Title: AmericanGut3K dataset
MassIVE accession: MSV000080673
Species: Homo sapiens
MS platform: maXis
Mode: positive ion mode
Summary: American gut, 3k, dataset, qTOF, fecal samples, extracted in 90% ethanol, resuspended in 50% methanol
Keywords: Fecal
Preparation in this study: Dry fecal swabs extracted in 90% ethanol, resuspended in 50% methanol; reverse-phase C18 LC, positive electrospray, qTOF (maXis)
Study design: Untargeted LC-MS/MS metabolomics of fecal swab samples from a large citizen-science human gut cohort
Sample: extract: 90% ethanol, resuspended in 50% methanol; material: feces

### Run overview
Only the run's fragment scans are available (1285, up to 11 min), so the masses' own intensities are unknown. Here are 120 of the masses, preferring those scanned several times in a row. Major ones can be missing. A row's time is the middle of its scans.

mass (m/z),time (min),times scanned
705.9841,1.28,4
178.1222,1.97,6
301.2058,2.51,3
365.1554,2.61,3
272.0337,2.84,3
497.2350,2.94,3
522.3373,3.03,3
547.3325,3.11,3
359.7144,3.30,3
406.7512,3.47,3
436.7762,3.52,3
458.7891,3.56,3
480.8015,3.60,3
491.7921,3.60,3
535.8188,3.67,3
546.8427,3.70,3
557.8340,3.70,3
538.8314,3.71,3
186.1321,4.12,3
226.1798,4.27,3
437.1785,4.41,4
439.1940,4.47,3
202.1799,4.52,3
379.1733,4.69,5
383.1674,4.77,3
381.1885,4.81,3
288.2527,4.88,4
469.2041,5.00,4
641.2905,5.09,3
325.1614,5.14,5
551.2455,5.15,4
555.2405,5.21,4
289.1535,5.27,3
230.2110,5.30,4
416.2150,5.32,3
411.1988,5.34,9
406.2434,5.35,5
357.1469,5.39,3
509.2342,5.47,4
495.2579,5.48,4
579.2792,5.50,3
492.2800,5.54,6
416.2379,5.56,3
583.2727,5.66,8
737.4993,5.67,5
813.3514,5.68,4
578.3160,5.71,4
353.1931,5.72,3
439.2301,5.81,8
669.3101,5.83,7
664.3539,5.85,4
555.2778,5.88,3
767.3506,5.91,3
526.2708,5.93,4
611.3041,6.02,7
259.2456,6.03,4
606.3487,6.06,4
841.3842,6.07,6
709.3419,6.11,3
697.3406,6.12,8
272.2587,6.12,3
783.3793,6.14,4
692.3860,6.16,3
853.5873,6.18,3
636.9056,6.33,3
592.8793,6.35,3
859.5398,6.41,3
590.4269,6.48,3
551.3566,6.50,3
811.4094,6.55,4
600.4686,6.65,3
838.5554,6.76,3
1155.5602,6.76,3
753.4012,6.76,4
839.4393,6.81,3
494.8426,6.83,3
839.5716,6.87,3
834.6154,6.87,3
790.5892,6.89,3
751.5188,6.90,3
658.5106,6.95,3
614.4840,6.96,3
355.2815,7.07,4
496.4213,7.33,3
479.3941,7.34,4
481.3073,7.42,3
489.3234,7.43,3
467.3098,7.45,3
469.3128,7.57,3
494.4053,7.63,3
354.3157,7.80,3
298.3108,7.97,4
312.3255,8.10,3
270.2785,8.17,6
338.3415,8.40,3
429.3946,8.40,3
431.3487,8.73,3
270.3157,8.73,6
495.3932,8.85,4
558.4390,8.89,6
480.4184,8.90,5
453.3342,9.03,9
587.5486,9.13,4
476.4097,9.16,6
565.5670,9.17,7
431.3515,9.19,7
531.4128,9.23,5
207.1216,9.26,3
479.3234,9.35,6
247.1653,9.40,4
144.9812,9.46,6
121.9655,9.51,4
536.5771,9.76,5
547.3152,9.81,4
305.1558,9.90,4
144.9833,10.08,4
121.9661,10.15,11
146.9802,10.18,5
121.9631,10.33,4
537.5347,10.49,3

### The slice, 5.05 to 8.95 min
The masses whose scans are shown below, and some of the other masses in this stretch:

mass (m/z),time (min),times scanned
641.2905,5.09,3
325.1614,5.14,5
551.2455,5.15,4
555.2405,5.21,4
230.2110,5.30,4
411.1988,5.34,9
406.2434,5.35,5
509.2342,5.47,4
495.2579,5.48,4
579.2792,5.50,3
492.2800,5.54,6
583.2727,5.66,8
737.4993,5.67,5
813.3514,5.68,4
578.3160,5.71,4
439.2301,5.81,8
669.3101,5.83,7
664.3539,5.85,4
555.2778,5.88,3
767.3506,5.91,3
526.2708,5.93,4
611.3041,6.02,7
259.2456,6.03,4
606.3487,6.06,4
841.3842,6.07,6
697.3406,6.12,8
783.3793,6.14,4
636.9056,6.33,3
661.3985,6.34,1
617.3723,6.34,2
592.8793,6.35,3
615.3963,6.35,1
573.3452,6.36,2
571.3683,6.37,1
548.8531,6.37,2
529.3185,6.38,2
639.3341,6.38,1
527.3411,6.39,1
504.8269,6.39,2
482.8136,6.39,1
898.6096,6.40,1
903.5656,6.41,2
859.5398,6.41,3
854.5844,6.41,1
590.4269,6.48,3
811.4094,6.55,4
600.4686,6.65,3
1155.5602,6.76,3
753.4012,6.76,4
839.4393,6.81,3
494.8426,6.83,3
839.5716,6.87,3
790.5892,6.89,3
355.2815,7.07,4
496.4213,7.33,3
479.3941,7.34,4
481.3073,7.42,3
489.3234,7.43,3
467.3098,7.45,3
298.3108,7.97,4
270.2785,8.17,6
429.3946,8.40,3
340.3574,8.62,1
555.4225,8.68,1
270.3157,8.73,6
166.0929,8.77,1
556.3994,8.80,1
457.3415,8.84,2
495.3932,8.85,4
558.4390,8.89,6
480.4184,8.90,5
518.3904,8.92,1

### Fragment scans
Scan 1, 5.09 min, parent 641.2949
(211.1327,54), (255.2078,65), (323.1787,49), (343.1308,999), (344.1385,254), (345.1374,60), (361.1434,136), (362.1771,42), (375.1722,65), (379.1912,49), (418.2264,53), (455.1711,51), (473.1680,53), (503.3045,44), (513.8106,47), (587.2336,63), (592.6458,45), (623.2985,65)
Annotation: Best ion formula, uncertain: C35H45O11+. (p = 0.54)

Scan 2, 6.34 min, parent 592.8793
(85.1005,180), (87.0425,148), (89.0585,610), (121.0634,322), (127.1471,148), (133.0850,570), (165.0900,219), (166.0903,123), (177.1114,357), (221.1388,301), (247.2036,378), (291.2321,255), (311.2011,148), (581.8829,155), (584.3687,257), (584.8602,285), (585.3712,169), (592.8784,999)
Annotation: Fragments with one fitting formula: 127.1471 C9H19+, 89.0585 C4H9O2+, 85.1005 C6H13+. Often a marker: 89.0585 (polyethylene glycol unit); isomers are possible. No confident formula. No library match.

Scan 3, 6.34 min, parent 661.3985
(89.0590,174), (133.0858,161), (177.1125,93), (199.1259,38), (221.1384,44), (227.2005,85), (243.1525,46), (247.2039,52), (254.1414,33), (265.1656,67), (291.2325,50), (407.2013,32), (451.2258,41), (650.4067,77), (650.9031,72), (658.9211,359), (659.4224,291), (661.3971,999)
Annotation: Best ion formula, uncertain: C30H61O15+.

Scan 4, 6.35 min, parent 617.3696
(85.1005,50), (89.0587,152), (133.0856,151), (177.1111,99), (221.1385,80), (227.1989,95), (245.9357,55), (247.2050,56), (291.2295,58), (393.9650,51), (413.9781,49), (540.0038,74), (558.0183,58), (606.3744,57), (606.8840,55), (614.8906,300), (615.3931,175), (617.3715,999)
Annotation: Fragments with one fitting formula: 89.0587 C4H9O2+, 85.1005 C6H13+. Often a marker: 89.0587 (polyethylene glycol unit); isomers are possible. No confident formula. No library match.

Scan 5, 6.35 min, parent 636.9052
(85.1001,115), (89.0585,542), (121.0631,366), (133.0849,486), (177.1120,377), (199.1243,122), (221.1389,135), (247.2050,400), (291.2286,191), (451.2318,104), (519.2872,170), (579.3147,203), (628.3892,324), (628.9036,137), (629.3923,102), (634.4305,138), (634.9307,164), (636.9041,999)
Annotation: Fragments with one fitting formula: 89.0585 C4H9O2+, 85.1001 C6H13+. Often a marker: 89.0585 (polyethylene glycol unit); isomers are possible. No confident formula. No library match.

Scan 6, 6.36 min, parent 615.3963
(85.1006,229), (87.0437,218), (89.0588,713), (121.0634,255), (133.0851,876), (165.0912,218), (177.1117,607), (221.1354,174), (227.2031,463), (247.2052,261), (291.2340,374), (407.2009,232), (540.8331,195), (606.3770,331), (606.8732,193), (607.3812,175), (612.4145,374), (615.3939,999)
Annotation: Best ion formula, uncertain: C29H59O13+. This scan alone may not settle the call.

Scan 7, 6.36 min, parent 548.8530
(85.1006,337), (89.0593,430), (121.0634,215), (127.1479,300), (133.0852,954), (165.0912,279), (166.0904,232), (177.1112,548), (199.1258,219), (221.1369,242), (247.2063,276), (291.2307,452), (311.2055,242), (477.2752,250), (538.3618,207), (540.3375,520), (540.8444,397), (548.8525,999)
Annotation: Fragments with one fitting formula: 127.1479 C9H19+, 89.0593 C4H9O2+, 85.1006 C6H13+. Often a marker: 89.0593 (polyethylene glycol unit); isomers are possible. No confident formula. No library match.

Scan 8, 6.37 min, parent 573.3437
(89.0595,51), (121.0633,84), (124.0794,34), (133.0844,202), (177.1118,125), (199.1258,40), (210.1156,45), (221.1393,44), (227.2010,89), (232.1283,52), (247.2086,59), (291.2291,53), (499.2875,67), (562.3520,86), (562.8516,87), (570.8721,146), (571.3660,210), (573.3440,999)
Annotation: Fragments with one fitting formula: 89.0595 C4H9O2+. Often a marker: 89.0595 (polyethylene glycol unit); isomers are possible. No confident formula. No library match.

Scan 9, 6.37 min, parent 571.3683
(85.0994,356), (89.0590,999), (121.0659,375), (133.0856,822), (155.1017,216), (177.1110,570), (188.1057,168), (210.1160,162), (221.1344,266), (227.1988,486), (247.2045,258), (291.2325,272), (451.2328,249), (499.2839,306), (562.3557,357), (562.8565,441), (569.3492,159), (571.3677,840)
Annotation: Best ion formula, uncertain: C27H55O12+. This scan alone may not settle the call.

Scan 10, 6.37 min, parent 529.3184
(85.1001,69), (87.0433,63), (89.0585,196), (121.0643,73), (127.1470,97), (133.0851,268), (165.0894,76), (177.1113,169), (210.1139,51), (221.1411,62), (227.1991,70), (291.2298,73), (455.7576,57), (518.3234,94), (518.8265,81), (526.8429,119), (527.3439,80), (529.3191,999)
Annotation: Fragments with one fitting formula: 127.1470 C9H19+, 89.0585 C4H9O2+, 87.0433 C4H7O2+, 85.1001 C6H13+. Often a marker: 89.0585 (polyethylene glycol unit); isomers are possible. No confident formula. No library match.

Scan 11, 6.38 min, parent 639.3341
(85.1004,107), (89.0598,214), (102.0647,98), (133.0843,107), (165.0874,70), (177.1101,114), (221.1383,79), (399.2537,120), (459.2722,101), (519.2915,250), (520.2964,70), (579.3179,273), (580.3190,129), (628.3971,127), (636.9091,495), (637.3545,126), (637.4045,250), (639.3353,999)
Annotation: Losses from the precursor: C6H12O6 to 459.2722. Best ion formula, uncertain: C31H52NaO12+. This scan alone may not settle the call.

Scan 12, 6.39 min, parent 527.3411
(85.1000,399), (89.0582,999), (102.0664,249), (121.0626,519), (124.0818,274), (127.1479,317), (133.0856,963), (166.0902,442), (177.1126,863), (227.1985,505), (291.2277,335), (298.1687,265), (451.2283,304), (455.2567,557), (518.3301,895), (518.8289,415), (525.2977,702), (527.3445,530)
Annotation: Best ion formula, uncertain: C25H51O11+. This scan alone may not settle the call. Some main peaks are unassigned, so the spectrum may be mixed.

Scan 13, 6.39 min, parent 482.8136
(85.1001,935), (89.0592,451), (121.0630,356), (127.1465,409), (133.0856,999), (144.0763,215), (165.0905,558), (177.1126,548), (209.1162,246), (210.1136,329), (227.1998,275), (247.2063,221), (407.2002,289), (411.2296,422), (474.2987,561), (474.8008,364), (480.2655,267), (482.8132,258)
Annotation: Fragments with one fitting formula: 89.0592 C4H9O2+, 85.1001 C6H13+. Often a marker: 89.0592 (polyethylene glycol unit); isomers are possible. No confident formula. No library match.

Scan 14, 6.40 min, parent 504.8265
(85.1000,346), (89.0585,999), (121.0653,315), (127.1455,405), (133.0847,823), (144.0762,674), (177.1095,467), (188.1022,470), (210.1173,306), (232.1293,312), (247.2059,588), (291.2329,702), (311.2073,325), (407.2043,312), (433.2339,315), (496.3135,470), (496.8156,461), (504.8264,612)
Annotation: Fragments with one fitting formula: 144.0762 C5H10N3O2+, 121.0653 C8H9O+, 89.0585 C4H9O2+, 85.1000 C6H13+. Often a marker: 89.0585 (polyethylene glycol unit); isomers are possible. No confident formula. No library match.

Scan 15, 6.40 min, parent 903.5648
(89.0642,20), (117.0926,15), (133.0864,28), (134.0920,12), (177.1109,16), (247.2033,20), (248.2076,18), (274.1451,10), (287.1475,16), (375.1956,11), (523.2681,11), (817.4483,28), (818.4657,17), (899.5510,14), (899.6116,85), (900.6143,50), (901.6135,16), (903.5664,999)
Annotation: Best ion formula, uncertain: C45H84NaO16+. This ion alone may not settle the call.

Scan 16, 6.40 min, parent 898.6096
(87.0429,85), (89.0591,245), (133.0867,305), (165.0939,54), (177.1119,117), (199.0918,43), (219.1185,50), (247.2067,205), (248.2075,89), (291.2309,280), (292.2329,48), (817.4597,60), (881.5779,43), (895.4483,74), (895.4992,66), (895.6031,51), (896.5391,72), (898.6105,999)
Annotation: Losses from the precursor: NH3 to 881.5779. Likely formula C45H84O16 ([M+NH4]+, ion C45H88NO16+). (p = 0.75).
Structure candidates for C45H84O16 [M+NH4]+, most likely first: CCCCCCCCCc1ccc(OCCOCCOCCOCCOCCOCCOCCOCCOCCOCCOCCOCCOCCOCCOCCO)cc1: 0.19 | CCCCCCC(C)(C)c1ccc(OCCOCCOCCOCCOCCOCCOCCOCCOCCOCCOCCOCCOCCOCCOCCO)cc1: 0.11 | not listed: 0.70

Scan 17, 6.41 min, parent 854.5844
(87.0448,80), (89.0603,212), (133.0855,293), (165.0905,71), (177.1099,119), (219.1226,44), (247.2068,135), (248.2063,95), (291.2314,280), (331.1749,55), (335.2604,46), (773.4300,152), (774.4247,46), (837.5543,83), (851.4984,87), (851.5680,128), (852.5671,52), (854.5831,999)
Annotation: Losses from the precursor: NH3 to 837.5543. Likely CCCCCCCCCc1ccc(OCCOCCOCCOCCOCCOCCOCCOCCOCCOCCOCCOCCOCCOCCO)cc1 (C43H80O15, [M+NH4]+). (p = 0.71).
Structure candidates for C43H80O15 [M+NH4]+, most likely first: CCCCCCCCCc1ccc(OCCOCCOCCOCCOCCOCCOCCOCCOCCOCCOCCOCCOCCOCCO)cc1: 0.71 | not listed: 0.29

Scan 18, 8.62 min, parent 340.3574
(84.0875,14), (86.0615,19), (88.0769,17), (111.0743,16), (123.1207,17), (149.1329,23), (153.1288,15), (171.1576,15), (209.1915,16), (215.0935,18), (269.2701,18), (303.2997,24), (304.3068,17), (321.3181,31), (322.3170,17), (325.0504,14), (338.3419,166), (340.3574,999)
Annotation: Best ion formula, uncertain: C22H46NO+.

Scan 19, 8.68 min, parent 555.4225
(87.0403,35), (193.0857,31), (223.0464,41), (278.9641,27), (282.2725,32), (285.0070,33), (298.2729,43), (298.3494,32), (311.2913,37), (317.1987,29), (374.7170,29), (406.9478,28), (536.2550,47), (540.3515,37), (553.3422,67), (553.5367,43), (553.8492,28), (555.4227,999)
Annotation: Composition C30H60NaO7+; not identified further. This scan alone may not settle the call.

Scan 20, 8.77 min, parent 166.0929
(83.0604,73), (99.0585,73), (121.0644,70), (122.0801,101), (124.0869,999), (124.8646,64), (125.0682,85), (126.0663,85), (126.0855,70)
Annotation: Fragments with one fitting formula: 122.0801 C4H12NO3+. No confident formula. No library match.

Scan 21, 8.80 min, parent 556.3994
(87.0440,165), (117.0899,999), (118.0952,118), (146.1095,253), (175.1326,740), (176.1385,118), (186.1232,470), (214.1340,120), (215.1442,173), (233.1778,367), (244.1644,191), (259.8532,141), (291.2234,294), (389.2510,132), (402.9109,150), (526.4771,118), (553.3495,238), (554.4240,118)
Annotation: Best ion formula, uncertain: C34H54NO5+. This scan alone may not settle the call.

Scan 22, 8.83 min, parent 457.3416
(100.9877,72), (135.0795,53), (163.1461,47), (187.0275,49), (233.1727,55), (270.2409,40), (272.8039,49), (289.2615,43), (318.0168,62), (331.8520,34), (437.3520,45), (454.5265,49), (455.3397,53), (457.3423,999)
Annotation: Best ion formula, uncertain: C28H45N2O3+. This scan alone may not settle the call.

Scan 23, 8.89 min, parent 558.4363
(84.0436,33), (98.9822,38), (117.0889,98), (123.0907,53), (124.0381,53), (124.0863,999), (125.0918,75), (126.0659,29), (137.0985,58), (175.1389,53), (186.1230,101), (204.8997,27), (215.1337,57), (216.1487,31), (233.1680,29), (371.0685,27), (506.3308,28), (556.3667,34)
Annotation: Fragments with one fitting formula: 124.0863 C6H10N3+, 123.0907 C7H11N2+. No confident formula. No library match.

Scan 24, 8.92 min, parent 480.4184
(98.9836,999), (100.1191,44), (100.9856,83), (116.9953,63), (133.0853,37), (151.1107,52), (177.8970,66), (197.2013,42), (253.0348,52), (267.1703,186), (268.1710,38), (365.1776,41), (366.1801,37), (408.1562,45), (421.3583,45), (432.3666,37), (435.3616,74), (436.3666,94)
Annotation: Likely formula C26H55O4P ([M+NH4]+, ion C26H59NO4P+). (p = 0.76). Likely class: Organic phosphoric acids and derivatives. This scan alone may not settle the call.
Structure candidates for C26H55O4P [M+NH4]+, most likely first: didodecyl ethyl phosphate, CCCCCCCCCCCCOP(=O)(OCC)OCCCCCCCCCCCC: 0.26 | not listed: 0.74

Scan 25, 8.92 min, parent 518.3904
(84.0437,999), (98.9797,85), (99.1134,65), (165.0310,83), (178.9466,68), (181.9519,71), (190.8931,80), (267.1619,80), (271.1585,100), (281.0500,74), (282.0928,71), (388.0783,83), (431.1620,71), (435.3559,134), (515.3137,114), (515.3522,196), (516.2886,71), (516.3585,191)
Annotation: Fragments with one fitting formula: 84.0437 C4H6NO+. Often a marker: 84.0437 (glutamate or glutamine fragment); isomers are possible. No confident formula. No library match.

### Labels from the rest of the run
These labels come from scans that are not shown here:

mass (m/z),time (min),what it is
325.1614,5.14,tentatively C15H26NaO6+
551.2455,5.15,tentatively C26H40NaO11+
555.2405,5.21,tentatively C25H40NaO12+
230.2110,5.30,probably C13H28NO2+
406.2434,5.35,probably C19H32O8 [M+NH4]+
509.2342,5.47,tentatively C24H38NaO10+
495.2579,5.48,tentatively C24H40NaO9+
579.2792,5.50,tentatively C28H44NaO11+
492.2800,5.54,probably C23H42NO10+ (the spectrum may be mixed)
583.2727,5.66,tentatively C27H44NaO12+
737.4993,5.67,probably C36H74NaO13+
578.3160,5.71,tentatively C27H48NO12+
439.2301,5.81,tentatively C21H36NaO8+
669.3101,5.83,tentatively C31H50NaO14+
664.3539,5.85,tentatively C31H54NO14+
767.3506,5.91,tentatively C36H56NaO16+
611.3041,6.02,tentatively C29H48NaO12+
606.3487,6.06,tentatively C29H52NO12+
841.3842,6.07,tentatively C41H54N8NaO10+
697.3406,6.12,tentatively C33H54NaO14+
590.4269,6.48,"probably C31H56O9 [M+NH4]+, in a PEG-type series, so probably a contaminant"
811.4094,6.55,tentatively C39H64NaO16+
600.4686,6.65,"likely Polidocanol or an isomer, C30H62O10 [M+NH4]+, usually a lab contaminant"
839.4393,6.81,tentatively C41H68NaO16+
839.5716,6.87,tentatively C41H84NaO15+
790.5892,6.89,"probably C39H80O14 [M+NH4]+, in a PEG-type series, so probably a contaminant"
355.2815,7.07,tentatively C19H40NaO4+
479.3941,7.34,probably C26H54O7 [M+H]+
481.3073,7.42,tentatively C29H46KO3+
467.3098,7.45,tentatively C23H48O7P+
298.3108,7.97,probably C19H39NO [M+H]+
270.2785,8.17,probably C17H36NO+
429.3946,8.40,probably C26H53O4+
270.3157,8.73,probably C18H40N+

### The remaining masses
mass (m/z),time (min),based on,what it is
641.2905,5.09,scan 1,tentatively C35H45O11+
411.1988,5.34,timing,probably [M+Na]+ of the molecule that gives 406.2434 (C19H32O8)
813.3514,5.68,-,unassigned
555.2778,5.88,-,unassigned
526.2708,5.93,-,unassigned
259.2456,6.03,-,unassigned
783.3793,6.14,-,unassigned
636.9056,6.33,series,"likely an ethoxylated polymer, one of a series with steps of C2H4O"
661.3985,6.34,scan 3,tentatively C30H61O15+
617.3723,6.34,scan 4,unassigned
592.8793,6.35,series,"likely an ethoxylated polymer, one of a series with steps of C2H4O"
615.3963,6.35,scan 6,"tentatively C29H59O13+, in a PEG-type series, so probably a contaminant"
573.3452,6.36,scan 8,unassigned
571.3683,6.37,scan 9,"tentatively C27H55O12+, in a PEG-type series, so probably a contaminant"
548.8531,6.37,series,"likely an ethoxylated polymer, one of a series with steps of C2H4O"
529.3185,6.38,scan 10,unassigned
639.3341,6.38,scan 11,tentatively C31H52NaO12+
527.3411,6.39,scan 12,"tentatively C25H51O11+ (the spectrum may be mixed), in a PEG-type series, so probably a contaminant"
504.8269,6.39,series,"likely an ethoxylated polymer, one of a series with steps of C2H4O"
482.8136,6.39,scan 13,unassigned
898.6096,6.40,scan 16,"probably C45H84O16 [M+NH4]+, in a PEG-type series, so probably a contaminant"
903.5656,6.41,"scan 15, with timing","probably [M+Na]+ of the molecule that gives 898.6096 (C45H84O16), in a PEG-type series, so probably a contaminant"
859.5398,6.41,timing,"probably [M+Na]+ of the molecule that gives 854.5844 (C43H80O15), usually a lab contaminant"
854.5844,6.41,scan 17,"likely CCCCCCCCCc1ccc(OCCOCCOCCOCCOCCOCCOCCOCCOCCOCCOCCOCCOCCOCCO)cc1, C43H80O15 [M+NH4]+, usually a lab contaminant"
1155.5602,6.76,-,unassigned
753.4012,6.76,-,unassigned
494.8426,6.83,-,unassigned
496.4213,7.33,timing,probably [M+NH4]+ of the molecule that gives 479.3941 (C26H54O7)
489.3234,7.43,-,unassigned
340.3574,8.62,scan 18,tentatively C22H46NO+
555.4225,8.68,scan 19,probably C30H60NaO7+
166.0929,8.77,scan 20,unassigned
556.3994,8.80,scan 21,tentatively C34H54NO5+
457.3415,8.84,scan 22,tentatively C28H45N2O3+
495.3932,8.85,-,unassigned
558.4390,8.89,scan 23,unassigned
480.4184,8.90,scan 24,probably C26H55O4P [M+NH4]+
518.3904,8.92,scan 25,unassigned

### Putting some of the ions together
- At 5.35 min, 2 masses probably come from one molecule, C19H32O8: 406.2434 [M+NH4]+ and 411.1988 [M+Na]+.
- At 6.40 min, 2 masses probably come from one molecule, C45H84O16, in a PEG-type series, so probably a contaminant: 898.6096 [M+NH4]+ and 903.5656 [M+Na]+.
- At 6.41 min, 2 masses probably come from one molecule, likely CCCCCCCCCc1ccc(OCCOCCOCCOCCOCCOCCOCCOCCOCCOCCOCCOCCOCCOCCO)cc1 (C43H80O15), usually a lab contaminant: 854.5844 [M+NH4]+ and 859.5398 [M+Na]+.
- At 7.34 min, 2 masses probably come from one molecule, C26H54O7: 479.3941 [M+H]+ and 496.4213 [M+NH4]+.